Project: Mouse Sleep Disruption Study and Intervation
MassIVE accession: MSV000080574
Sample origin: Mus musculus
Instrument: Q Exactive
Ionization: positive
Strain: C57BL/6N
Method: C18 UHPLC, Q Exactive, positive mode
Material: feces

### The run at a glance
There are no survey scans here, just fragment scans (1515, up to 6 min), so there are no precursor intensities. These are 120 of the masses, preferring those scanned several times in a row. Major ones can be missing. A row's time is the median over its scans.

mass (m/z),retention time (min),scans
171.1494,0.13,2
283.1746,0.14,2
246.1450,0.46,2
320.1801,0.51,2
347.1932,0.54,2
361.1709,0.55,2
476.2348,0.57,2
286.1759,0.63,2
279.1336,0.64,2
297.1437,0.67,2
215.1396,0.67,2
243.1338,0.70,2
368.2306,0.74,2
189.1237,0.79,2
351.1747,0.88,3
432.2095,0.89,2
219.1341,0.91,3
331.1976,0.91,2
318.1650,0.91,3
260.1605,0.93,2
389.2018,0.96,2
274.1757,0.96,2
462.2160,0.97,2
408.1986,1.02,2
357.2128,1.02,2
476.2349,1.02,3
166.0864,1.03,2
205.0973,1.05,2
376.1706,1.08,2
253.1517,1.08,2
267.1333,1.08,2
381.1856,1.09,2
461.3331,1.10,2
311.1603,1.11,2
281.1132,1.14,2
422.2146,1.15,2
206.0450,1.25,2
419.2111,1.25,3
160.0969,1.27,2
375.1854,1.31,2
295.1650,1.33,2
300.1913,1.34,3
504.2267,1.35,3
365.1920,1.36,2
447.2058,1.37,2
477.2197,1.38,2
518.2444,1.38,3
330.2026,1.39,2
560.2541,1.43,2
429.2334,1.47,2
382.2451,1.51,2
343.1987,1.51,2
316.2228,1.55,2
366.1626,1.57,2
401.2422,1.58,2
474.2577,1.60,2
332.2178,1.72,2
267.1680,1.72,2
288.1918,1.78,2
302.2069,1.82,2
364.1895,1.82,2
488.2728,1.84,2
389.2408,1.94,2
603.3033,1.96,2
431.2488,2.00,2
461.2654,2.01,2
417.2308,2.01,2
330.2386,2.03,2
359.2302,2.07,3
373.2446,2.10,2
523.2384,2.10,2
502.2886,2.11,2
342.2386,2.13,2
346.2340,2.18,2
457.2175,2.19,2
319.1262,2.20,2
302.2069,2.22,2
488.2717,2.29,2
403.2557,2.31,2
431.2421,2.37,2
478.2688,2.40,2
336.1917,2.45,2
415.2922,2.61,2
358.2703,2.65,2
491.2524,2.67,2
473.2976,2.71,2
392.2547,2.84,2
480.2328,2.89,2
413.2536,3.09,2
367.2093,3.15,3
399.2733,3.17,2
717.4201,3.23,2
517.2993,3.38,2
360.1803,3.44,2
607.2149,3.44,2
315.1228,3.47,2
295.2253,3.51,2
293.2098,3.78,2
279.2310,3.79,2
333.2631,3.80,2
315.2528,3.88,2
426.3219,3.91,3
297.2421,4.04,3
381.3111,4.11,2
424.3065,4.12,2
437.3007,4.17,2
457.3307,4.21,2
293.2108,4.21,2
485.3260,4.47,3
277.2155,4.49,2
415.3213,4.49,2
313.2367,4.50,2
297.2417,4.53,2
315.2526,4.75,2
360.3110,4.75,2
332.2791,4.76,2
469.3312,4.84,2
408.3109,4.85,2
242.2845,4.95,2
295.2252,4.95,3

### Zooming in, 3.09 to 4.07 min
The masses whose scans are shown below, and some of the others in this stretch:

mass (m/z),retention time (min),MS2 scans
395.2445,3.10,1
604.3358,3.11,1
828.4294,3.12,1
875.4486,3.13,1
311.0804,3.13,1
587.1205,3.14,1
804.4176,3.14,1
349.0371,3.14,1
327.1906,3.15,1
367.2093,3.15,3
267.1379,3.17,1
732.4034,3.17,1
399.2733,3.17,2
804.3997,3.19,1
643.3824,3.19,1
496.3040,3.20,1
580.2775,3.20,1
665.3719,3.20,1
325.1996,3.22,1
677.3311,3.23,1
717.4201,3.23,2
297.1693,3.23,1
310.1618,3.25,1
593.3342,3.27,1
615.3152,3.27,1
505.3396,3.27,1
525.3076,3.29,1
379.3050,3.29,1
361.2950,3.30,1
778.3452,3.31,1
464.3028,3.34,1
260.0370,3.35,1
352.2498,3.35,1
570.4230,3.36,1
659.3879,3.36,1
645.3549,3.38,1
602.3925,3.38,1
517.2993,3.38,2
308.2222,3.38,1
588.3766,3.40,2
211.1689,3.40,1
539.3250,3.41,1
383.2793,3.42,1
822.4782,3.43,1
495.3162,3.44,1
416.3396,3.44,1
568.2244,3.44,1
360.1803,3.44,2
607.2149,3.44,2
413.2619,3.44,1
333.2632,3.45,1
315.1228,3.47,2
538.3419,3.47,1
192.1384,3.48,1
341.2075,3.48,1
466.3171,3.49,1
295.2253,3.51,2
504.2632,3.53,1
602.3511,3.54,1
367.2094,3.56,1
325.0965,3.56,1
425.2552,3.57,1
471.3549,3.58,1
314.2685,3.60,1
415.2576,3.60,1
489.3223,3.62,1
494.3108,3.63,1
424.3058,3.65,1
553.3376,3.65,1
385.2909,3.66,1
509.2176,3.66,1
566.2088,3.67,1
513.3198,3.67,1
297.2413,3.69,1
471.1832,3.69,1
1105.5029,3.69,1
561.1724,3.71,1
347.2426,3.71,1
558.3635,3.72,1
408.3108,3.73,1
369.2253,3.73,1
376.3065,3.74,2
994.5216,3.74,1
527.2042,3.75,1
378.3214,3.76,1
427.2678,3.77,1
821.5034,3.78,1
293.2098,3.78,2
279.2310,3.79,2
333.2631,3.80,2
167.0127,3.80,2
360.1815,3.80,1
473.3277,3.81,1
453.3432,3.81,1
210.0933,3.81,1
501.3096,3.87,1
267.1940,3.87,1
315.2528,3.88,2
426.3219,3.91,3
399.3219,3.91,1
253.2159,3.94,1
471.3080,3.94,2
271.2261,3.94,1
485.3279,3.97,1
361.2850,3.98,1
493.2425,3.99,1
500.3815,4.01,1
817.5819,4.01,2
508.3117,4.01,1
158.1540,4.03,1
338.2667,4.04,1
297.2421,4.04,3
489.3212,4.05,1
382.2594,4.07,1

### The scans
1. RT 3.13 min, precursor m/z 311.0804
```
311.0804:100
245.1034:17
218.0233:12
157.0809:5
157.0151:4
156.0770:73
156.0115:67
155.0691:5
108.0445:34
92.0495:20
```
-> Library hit: Sulfadimethoxine; C12H14N4O4S; [M+H]+; COc1cc(NS(=O)(=O)c2ccc(N)cc2)nc(OC)n1. Ambiguous: Sulfadoxine (COc1ncnc(NS(=O)(=O)c2ccc(N)cc2)c1OC) fits too. (Benzene and substituted derivatives).
Fragment ions:
- 311.0804 = C12H15N4O4S+ (precursor)
- 245.1034 = C12H13N4O2+
- 218.0233 = C6H8N3O4S+
- 156.0770 = C6H10N3O2+
- 156.0115 = C6H6NO2S+
- 108.0445 = C6H6NO+
- 92.0495 = C6H6N+

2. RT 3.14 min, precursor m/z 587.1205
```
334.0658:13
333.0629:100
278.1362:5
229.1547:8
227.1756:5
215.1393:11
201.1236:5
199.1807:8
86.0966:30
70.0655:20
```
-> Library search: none. Tentative formulas, best first: C18H28N4O16P+ 0.08. By mass alone: 86.0966 C5H12N+, 70.0655 C4H8N+. Possible markers: 86.0966 (leucine or isoleucine immonium), 70.0655 (proline immonium).

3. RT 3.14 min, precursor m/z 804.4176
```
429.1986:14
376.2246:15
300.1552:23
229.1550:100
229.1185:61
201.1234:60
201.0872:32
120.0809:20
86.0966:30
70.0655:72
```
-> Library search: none. No confident formula. By mass alone: 86.0966 C5H12N+, 70.0655 C4H8N+. Possible markers: 86.0966 (leucine or isoleucine immonium), 70.0655 (proline immonium).

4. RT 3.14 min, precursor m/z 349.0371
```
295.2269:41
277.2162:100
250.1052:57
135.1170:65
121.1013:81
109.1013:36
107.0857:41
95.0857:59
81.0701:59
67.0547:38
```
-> Elutes with scan 1, and the two masses fit one molecule, C12H14N4O4S, as [M+H]+ there and [M+K]+ here. From this scan alone: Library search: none. No confident formula. By mass alone: 135.1170 C10H15+, 121.1013 C9H13+, 109.1013 C8H13+, 107.0857 C8H11+, 95.0857 C7H11+, 81.0701 C6H9+, 67.0547 C5H7+.

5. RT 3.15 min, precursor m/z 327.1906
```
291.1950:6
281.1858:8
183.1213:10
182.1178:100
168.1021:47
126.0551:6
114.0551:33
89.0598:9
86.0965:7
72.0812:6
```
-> Ion formula probably C16H27N2O5+.
Fragment ions:
- 281.1858 = C15H25N2O3+
- 182.1178 = C10H16NO2+
- 168.1021 = C9H14NO2+
- 126.0551 = C6H8NO2+
- 114.0551 = C5H8NO2+
- 89.0598 = C4H9O2+
- 86.0965 = C5H12N+
- 72.0812 = C4H10N+

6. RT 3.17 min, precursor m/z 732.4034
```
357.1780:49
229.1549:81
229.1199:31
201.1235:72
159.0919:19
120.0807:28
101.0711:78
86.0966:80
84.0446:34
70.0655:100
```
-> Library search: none. No confident formula. By mass alone: 159.0919 C10H11N2+, 101.0711 C4H9N2O+, 86.0966 C5H12N+, 84.0446 C4H6NO+, 70.0655 C4H8N+. Possible markers: 159.0919 (tryptophan immonium), 86.0966 (leucine or isoleucine immonium), 84.0446 (glutamate or glutamine fragment).

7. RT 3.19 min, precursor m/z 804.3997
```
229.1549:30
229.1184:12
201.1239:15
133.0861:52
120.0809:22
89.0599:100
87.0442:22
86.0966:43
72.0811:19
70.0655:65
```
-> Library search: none. No confident formula. By mass alone: 89.0599 C4H9O2+, 87.0442 C4H7O2+, 86.0966 C5H12N+, 72.0811 C4H10N+, 70.0655 C4H8N+. Possible markers: 89.0599 (polyethylene glycol unit), 86.0966 (leucine or isoleucine immonium), 70.0655 (proline immonium).

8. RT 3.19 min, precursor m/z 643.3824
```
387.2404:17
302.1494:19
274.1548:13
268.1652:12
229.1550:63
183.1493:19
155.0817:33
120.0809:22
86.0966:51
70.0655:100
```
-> C33H51N6O7+; most likely C33H50N6O7 as [M+H]+. No structure assigned.
Chance of each structure for C33H50N6O7 [M+H]+:
- 18% CCC(C)C(NC(=O)C1CCCN1C(=O)C(Cc1ccccc1)NC(=O)C1CCCN1C(=O)CN)C(=O)NC(CC(C)C)C(=O)O
- 12% CCC(C)C(NC(=O)C(NC(=O)C1CCCN1C(=O)C(Cc1ccccc1)NC(=O)C1CCCN1C(=O)CN)C(C)CC)C(=O)O
- 70% other
Fragment ions:
- 302.1494 = C16H20N3O3+
- 274.1548 = C15H20N3O2+
- 268.1652 = C13H22N3O3+
- 229.1550 = C11H21N2O3+
- 183.1493 = C10H19N2O+
- 155.0817 = C7H11N2O2+
- 86.0966 = C5H12N+
- 70.0655 = C4H8N+

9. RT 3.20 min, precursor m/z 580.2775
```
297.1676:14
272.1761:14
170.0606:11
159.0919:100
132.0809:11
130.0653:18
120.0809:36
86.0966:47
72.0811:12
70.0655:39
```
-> C30H38N5O7+; most likely C30H37N5O7 as [M+H]+. No structure assigned. Likely class: Polypeptides.
Fragment ions:
- 297.1676 = C11H25N2O7+
- 272.1761 = C16H22N3O+
- 170.0606 = C11H8NO+
- 159.0919 = C10H11N2+
- 132.0809 = C9H10N+
- 130.0653 = C9H8N+
- 86.0966 = C5H12N+
- 72.0811 = C4H10N+
- 70.0655 = C4H8N+

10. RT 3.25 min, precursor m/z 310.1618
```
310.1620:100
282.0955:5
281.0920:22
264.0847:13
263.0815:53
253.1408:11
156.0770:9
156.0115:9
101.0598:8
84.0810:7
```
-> The ion is C14H25NNaO5+. This ion alone may not settle the call.

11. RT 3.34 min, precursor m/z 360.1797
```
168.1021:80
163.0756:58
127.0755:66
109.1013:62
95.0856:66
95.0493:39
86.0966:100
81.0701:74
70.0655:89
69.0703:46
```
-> Ion formula probably C20H26NO5+.
Chance of each structure for C20H25NO5 [M+H]+:
- 10% CC(C)C12OC1C1OC13C1(C)CCC4=C(COC4=O)C1CC1OC13C2N
- 90% other
Fragment ions:
- 168.1021 = C9H14NO2+
- 163.0756 = C10H11O2+
- 127.0755 = C7H11O2+
- 109.1013 = C8H13+
- 95.0856 = C7H11+
- 95.0493 = C6H7O+
- 86.0966 = C5H12N+
- 81.0701 = C6H9+
- 70.0655 = C4H8N+
- 69.0703 = C5H9+

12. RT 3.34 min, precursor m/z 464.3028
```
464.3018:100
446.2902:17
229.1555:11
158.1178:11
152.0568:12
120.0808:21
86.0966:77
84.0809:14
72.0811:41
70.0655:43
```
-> Ion formula probably C23H46NO6S+. This ion alone may not settle the call.
Fragment ions:
- 464.3018 = C23H46NO6S+ (precursor)
- 158.1178 = C8H16NO2+
- 86.0966 = C5H12N+
- 84.0809 = C5H10N+
- 72.0811 = C4H10N+
- 70.0655 = C4H8N+

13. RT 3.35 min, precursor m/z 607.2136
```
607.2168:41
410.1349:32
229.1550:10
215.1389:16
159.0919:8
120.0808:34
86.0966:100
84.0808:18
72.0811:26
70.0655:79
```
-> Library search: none. Tentative formulas, best first: C28H35N2O13+ 0.16. By mass alone: 159.0919 C10H11N2+, 86.0966 C5H12N+, 84.0808 C5H10N+, 72.0811 C4H10N+, 70.0655 C4H8N+. Possible markers: 86.0966 (leucine or isoleucine immonium), 84.0808 (lysine or pipecolate immonium), 70.0655 (proline immonium).

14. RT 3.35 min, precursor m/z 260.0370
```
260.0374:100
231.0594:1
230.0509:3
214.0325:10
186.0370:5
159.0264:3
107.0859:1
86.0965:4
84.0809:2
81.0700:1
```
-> Ion formula probably C13H10NO3S+.
Fragment ions:
- 260.0374 = C13H10NO3S+ (precursor)
- 214.0325 = C12H8NOS+
- 186.0370 = C11H8NS+
- 159.0264 = C10H7S+

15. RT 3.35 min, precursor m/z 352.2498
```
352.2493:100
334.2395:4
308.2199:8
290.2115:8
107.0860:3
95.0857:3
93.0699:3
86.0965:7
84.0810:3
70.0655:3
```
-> Ion formula probably C20H34NO4+. This scan alone may not settle the call.
Fragment ions:
- 352.2493 = C20H34NO4+ (precursor)
- 334.2395 = C20H32NO3+
- 290.2115 = C18H28NO2+
- 107.0860 = C8H11+
- 95.0857 = C7H11+
- 93.0699 = C7H9+
- 86.0965 = C5H12N+
- 84.0810 = C5H10N+
- 70.0655 = C4H8N+

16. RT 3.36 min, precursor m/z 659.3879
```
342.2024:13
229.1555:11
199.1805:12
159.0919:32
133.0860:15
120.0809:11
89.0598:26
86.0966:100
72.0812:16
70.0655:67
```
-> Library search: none. No confident formula. By mass alone: 159.0919 C10H11N2+, 89.0598 C4H9O2+, 86.0966 C5H12N+, 72.0812 C4H10N+, 70.0655 C4H8N+. Possible markers: 159.0919 (tryptophan immonium), 89.0598 (polyethylene glycol unit), 86.0966 (leucine or isoleucine immonium).

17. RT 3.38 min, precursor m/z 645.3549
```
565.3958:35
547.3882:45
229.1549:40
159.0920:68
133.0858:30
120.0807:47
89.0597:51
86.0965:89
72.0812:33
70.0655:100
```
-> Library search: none. No confident formula. Mass differences fit SO3 to 565.3958. By mass alone: 159.0920 C10H11N2+, 89.0597 C4H9O2+, 86.0965 C5H12N+, 72.0812 C4H10N+, 70.0655 C4H8N+. Possible markers: 159.0920 (tryptophan immonium), 89.0597 (polyethylene glycol unit), 86.0965 (leucine or isoleucine immonium).

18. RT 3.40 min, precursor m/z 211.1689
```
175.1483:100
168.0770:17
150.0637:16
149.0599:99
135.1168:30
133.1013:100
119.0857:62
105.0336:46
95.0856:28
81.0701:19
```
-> C13H23O2+; most likely C13H22O2 as [M+H]+. No structure assigned.
Fragment ions:
- 175.1483 = C13H19+
- 135.1168 = C10H15+
- 133.1013 = C10H13+
- 95.0856 = C7H11+
- 81.0701 = C6H9+

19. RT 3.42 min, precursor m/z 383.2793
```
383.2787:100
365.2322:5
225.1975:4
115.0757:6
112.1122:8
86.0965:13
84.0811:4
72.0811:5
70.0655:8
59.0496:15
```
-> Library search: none. No confident formula. By mass alone: 115.0757 C6H11O2+, 112.1122 C7H14N+, 86.0965 C5H12N+, 84.0811 C5H10N+, 72.0811 C4H10N+, 70.0655 C4H8N+, 59.0496 C3H7O+. Possible markers: 86.0965 (leucine or isoleucine immonium), 84.0811 (lysine or pipecolate immonium), 70.0655 (proline immonium).

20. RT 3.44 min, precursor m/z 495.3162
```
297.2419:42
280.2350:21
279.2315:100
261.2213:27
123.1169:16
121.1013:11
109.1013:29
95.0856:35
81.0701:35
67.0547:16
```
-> C24H47O10+; most likely C24H46O10 as [M+H]+. No structure assigned.
Fragment ions:
- 297.2419 = C18H33O3+
- 261.2213 = C18H29O+
- 123.1169 = C9H15+
- 121.1013 = C9H13+
- 109.1013 = C8H13+
- 95.0856 = C7H11+
- 81.0701 = C6H9+
- 67.0547 = C5H7+

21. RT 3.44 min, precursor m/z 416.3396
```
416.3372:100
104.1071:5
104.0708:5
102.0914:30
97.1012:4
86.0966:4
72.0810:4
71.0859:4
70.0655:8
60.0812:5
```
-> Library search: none. Tentative formulas, best first: C23H46NO5+ 0.27. By mass alone: 104.1071 C5H14NO+, 104.0708 C4H10NO2+, 97.1012 C7H13+, 86.0966 C5H12N+, 72.0810 C4H10N+, 71.0859 C5H11+, 70.0655 C4H8N+, 60.0812 C3H10N+. Possible markers: 104.1071 (choline), 70.0655 (proline immonium).

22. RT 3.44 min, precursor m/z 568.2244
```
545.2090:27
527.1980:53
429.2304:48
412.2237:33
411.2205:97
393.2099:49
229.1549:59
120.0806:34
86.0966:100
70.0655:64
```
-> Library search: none. No confident formula. By mass alone: 86.0966 C5H12N+, 70.0655 C4H8N+. Possible markers: 86.0966 (leucine or isoleucine immonium), 70.0655 (proline immonium).

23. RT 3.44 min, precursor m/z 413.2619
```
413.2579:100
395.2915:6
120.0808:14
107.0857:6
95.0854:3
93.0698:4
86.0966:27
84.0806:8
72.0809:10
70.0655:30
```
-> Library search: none. No confident formula. By mass alone: 107.0857 C8H11+, 95.0854 C7H11+, 93.0698 C7H9+, 86.0966 C5H12N+, 84.0806 C5H10N+, 72.0809 C4H10N+, 70.0655 C4H8N+. Possible markers: 86.0966 (leucine or isoleucine immonium), 84.0806 (lysine or pipecolate immonium), 70.0655 (proline immonium).

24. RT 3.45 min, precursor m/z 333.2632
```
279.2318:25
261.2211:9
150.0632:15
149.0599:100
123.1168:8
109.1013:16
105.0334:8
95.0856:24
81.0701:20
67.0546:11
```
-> C18H37O5+; most likely C18H36O5 as [M+H]+. No structure assigned.

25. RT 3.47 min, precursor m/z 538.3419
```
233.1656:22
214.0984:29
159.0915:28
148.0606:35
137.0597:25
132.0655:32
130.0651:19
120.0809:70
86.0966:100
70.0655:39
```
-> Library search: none. No confident formula. By mass alone: 159.0915 C10H11N2+, 132.0655 C5H10NO3+, 130.0651 C9H8N+, 86.0966 C5H12N+, 70.0655 C4H8N+. Possible markers: 159.0915 (tryptophan immonium), 130.0651 (indole methylene), 86.0966 (leucine or isoleucine immonium).

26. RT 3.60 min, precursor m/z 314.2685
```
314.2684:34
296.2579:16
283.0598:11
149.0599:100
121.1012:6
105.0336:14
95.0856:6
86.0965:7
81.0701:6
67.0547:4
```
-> The ion is C18H36NO3+.

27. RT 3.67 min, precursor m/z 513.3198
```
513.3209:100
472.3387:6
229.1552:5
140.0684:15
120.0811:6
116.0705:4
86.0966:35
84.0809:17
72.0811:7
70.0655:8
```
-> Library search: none. No confident formula. By mass alone: 116.0705 C5H10NO2+, 86.0966 C5H12N+, 84.0809 C5H10N+, 72.0811 C4H10N+, 70.0655 C4H8N+. Possible markers: 86.0966 (leucine or isoleucine immonium), 84.0809 (lysine or pipecolate immonium), 70.0655 (proline immonium).

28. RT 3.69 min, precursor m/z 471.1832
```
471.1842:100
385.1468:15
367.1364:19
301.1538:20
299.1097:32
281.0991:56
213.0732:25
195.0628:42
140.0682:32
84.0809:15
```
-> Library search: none. No confident formula. By mass alone: 84.0809 C5H10N+. Possible markers: 84.0809 (lysine or pipecolate immonium).

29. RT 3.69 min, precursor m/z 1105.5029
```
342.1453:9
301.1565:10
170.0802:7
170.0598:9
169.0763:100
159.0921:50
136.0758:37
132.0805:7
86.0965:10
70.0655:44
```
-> Ion formula probably C55H69N12O13+. This scan alone may not settle the call.
Fragment ions:
- 170.0598 = C11H8NO+
- 169.0763 = C11H9N2+
- 159.0921 = C10H11N2+
- 136.0758 = C8H10NO+
- 132.0805 = C9H10N+
- 86.0965 = C5H12N+
- 70.0655 = C4H8N+

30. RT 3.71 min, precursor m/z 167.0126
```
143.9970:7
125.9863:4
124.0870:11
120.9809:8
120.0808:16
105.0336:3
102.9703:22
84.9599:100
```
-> Likely calcium adduct ion: CaC5H7N2O2+.

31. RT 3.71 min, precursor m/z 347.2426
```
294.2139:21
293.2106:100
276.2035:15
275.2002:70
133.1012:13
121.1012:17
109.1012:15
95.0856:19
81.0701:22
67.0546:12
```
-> C18H35O6+; most likely C18H34O6 as [M+H]+. No structure assigned. Likely class: Fatty Acyls.
Fragment ions:
- 293.2106 = C18H29O3+
- 275.2002 = C18H27O2+
- 133.1012 = C10H13+
- 121.1012 = C9H13+
- 109.1012 = C8H13+
- 95.0856 = C7H11+
- 81.0701 = C6H9+
- 67.0546 = C5H7+

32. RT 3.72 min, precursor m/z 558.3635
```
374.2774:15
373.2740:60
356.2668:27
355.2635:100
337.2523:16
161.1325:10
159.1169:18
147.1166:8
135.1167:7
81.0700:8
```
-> C29H52NO9+; most likely C29H48O9 as [M+NH4]+. No structure assigned. Much of the strong signal is not assigned to this ion.

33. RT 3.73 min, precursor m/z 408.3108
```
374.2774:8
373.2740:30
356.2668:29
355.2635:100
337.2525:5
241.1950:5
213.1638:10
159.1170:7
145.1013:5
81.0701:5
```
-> Tentatively 7alpha-hydroxy-3-oxo-5beta-cholan-24-oate, CC(CCC(=O)O)C1CCC2C3C(O)CC4CC(=O)CCC4(C)C3CCC12C or a related isomer (C24H38O4, [M+NH4]+). Likely class: Steroids and steroid derivatives.
Fragment ions:
- 373.2740 = C24H37O3+
- 355.2635 = C24H35O2+
- 337.2525 = C24H33O+
- 213.1638 = C16H21+
- 159.1170 = C12H15+
- 145.1013 = C11H13+
- 81.0701 = C6H9+

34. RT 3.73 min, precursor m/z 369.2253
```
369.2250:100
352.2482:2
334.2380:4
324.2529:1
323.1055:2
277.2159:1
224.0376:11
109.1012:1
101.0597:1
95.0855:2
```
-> Elutes with scan 31, and together they fit one molecule, C18H34O6, as [M+H]+ there and [M+Na]+ here. That would make the ion C18H34NaO6+.

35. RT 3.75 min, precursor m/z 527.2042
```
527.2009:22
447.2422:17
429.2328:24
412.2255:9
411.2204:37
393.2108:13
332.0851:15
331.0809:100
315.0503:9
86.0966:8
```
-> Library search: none. No confident formula. By mass alone: 86.0966 C5H12N+.

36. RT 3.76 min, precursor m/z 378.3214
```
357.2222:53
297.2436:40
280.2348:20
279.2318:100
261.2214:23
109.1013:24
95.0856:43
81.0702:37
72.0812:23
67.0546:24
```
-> Ion formula probably C20H44NO5+.
Fragment ions:
- 297.2436 = C18H33O3+
- 279.2318 = C18H31O2+
- 261.2214 = C18H29O+
- 109.1013 = C8H13+
- 95.0856 = C7H11+
- 81.0702 = C6H9+
- 67.0546 = C5H7+

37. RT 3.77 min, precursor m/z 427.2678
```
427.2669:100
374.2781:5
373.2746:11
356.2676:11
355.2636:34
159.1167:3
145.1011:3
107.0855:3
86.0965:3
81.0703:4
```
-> The ion is C21H40NaO7+. This ion alone may not settle the call.

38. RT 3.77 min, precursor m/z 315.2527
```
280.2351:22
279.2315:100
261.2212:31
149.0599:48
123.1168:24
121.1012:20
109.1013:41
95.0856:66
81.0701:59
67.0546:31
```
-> Tentatively the lipid FA 18:1;O2 (C18H34O4, [M+H]+).
Fragment ions:
- 279.2315 = C18H31O2+
- 261.2212 = C18H29O+
- 123.1168 = C9H15+
- 121.1012 = C9H13+
- 109.1013 = C8H13+
- 95.0856 = C7H11+
- 81.0701 = C6H9+
- 67.0546 = C5H7+

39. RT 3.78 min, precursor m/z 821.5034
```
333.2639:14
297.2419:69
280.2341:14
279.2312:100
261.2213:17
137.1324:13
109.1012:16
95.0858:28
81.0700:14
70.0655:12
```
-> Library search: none. No confident formula. By mass alone: 137.1324 C10H17+, 109.1012 C8H13+, 95.0858 C7H11+, 81.0700 C6H9+, 70.0655 C4H8N+.

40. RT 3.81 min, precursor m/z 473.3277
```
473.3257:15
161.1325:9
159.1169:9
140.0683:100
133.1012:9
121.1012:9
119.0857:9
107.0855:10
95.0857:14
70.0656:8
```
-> Ion formula probably C29H45O5+. Much of the strong signal is not assigned to this ion.

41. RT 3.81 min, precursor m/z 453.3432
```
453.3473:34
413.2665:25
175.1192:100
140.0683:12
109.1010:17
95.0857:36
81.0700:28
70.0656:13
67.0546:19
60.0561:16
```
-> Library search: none. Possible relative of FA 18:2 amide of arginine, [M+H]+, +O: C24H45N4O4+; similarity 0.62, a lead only. Tentative formulas, best first: C24H45N4O4+ 0.79. The first would be C24H44N4O4 as [M+H]+. If C24H45N4O4+: assigned ions: 175.1192 C6H15N4O2+, 109.1010 C8H13+, 95.0857 C7H11+, 81.0700 C6H9+, 70.0656 C4H8N+, 67.0546 C5H7+.

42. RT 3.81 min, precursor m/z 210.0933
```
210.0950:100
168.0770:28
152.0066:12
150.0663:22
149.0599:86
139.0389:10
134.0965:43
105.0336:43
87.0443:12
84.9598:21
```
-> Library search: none. No confident formula. By mass alone: 134.0965 C9H12N+.

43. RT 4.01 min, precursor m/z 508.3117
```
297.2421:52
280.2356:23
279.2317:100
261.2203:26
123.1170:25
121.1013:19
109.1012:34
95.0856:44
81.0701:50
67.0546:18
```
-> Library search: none. Tentative formulas, best first: C24H46NO10+ 0.58. If C24H46NO10+: fragments: 297.2421 C18H33O3+, 279.2317 C18H31O2+, 261.2203 C18H29O+, 123.1170 C9H15+, 121.1013 C9H13+, 109.1012 C8H13+, 95.0856 C7H11+, 81.0701 C6H9+, 67.0546 C5H7+.

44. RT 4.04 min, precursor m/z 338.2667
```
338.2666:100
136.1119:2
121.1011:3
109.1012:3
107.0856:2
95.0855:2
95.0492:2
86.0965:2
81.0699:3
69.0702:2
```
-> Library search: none. No confident formula. By mass alone: 136.1119 C9H14N+, 121.1011 C9H13+, 109.1012 C8H13+, 107.0856 C8H11+, 95.0855 C7H11+, 86.0965 C5H12N+, 81.0699 C6H9+, 69.0702 C5H9+. Possible markers: 86.0965 (leucine or isoleucine immonium).

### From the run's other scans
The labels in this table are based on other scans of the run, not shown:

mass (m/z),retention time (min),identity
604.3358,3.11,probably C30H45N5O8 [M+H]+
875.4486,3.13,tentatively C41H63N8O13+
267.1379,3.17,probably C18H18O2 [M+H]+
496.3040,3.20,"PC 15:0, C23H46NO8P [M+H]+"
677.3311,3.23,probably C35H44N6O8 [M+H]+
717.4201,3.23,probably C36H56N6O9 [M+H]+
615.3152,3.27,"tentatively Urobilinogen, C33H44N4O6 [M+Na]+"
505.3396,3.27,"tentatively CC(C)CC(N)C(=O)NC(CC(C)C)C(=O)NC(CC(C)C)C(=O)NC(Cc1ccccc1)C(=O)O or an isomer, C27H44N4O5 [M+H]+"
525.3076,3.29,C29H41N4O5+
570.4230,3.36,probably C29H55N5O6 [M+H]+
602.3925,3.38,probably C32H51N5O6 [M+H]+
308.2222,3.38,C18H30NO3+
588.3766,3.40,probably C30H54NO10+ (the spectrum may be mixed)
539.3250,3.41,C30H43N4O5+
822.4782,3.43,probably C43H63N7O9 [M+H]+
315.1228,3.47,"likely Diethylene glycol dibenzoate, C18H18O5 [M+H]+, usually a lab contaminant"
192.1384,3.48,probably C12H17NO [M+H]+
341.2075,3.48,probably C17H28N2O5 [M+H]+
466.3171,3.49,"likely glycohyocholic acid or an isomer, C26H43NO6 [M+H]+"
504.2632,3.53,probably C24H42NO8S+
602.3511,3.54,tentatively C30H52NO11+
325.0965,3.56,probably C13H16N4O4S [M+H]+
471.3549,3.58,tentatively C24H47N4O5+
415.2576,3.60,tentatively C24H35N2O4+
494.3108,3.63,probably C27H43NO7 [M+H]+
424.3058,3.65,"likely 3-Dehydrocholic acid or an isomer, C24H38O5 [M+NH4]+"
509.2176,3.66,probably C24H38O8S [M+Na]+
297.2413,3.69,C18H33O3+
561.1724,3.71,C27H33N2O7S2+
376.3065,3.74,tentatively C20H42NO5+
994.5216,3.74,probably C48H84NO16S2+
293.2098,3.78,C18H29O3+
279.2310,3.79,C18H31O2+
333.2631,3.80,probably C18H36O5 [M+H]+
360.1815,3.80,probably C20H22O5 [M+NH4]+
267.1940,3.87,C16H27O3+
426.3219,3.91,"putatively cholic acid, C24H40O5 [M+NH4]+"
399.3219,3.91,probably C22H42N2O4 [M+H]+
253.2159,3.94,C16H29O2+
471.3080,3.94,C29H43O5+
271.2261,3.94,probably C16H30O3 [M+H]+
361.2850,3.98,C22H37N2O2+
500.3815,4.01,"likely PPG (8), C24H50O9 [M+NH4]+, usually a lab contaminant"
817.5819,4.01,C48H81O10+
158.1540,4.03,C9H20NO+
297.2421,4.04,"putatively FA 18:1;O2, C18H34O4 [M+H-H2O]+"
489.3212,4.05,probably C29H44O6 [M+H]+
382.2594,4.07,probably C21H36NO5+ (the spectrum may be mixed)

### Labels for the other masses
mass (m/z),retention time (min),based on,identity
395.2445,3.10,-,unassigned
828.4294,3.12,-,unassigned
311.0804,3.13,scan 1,"putatively Sulfadimethoxine or an isomer, C12H14N4O4S [M+H]+, often an added standard"
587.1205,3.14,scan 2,unassigned
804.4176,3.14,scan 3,unassigned
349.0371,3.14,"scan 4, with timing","probably [M+K]+ of the molecule that gives 311.0804 (putatively Sulfadimethoxine or an isomer), often an added standard"
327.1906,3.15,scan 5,tentatively C16H27N2O5+
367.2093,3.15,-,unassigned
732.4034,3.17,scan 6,unassigned
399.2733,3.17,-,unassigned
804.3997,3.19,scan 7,unassigned
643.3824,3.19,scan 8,probably C33H50N6O7 [M+H]+
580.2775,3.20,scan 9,probably C30H37N5O7 [M+H]+
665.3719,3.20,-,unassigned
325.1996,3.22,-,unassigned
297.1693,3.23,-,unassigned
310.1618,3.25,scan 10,probably C14H25NNaO5+
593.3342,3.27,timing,probably [M+H]+ of the molecule that gives 615.3152 (tentatively Urobilinogen)
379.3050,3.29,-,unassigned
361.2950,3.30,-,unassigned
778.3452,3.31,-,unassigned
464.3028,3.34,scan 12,tentatively C23H46NO6S+
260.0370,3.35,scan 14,tentatively C13H10NO3S+
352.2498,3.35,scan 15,tentatively C20H34NO4+
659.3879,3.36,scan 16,unassigned
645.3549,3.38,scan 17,unassigned
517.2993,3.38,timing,probably [M+Na]+ of the molecule that gives 495.3162 (C24H46O10)
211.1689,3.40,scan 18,probably C13H22O2 [M+H]+
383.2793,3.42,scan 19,unassigned
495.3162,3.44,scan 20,probably C24H46O10 [M+H]+
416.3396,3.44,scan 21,unassigned
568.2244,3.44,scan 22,unassigned
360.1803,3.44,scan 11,tentatively C20H26NO5+
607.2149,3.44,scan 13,unassigned
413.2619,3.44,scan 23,unassigned
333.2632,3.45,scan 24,probably C18H36O5 [M+H]+
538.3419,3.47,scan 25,unassigned
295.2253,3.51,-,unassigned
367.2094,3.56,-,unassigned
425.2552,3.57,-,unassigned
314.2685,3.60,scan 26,probably C18H36NO3+
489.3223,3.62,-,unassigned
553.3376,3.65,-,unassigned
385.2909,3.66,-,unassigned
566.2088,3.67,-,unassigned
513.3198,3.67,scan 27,unassigned
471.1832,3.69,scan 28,unassigned
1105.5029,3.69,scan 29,tentatively C55H69N12O13+
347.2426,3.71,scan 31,probably C18H34O6 [M+H]+
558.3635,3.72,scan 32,probably C29H48O9 [M+NH4]+ (the spectrum may be mixed)
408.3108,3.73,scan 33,"tentatively 7alpha-hydroxy-3-oxo-5beta-cholan-24-oate or an isomer, C24H38O4 [M+NH4]+"
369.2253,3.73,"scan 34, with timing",probably [M+Na]+ of the molecule that gives 347.2426 (C18H34O6)
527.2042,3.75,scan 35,unassigned
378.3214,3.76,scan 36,tentatively C20H44NO5+
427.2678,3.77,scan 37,probably C21H40NaO7+
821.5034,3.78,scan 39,unassigned
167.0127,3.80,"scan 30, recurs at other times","probably a calcium adduct ion (perhaps background, or a peak's tail)"
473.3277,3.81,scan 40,tentatively C29H45O5+ (the spectrum may be mixed)
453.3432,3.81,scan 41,unassigned
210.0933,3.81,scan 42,unassigned
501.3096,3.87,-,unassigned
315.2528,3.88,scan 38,"tentatively FA 18:1;O2, C18H34O4 [M+H]+"
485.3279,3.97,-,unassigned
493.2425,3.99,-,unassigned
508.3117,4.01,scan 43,unassigned
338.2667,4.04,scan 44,unassigned

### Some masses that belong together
- At 3.13 min, 2 masses probably come from one molecule, putatively Sulfadimethoxine or an isomer (C12H14N4O4S), often an added standard: 311.0804 [M+H]+ and 349.0371 [M+K]+.
- At 3.27 min, 2 masses probably come from one molecule, tentatively Urobilinogen (C33H44N4O6): 615.3152 [M+Na]+ and 593.3342 [M+H]+.
- At 3.44 min, 2 masses probably come from one molecule, C24H46O10: 495.3162 [M+H]+ and 517.2993 [M+Na]+.
- At 3.71 min, 2 masses probably come from one molecule, C18H34O6: 347.2426 [M+H]+ and 369.2253 [M+Na]+.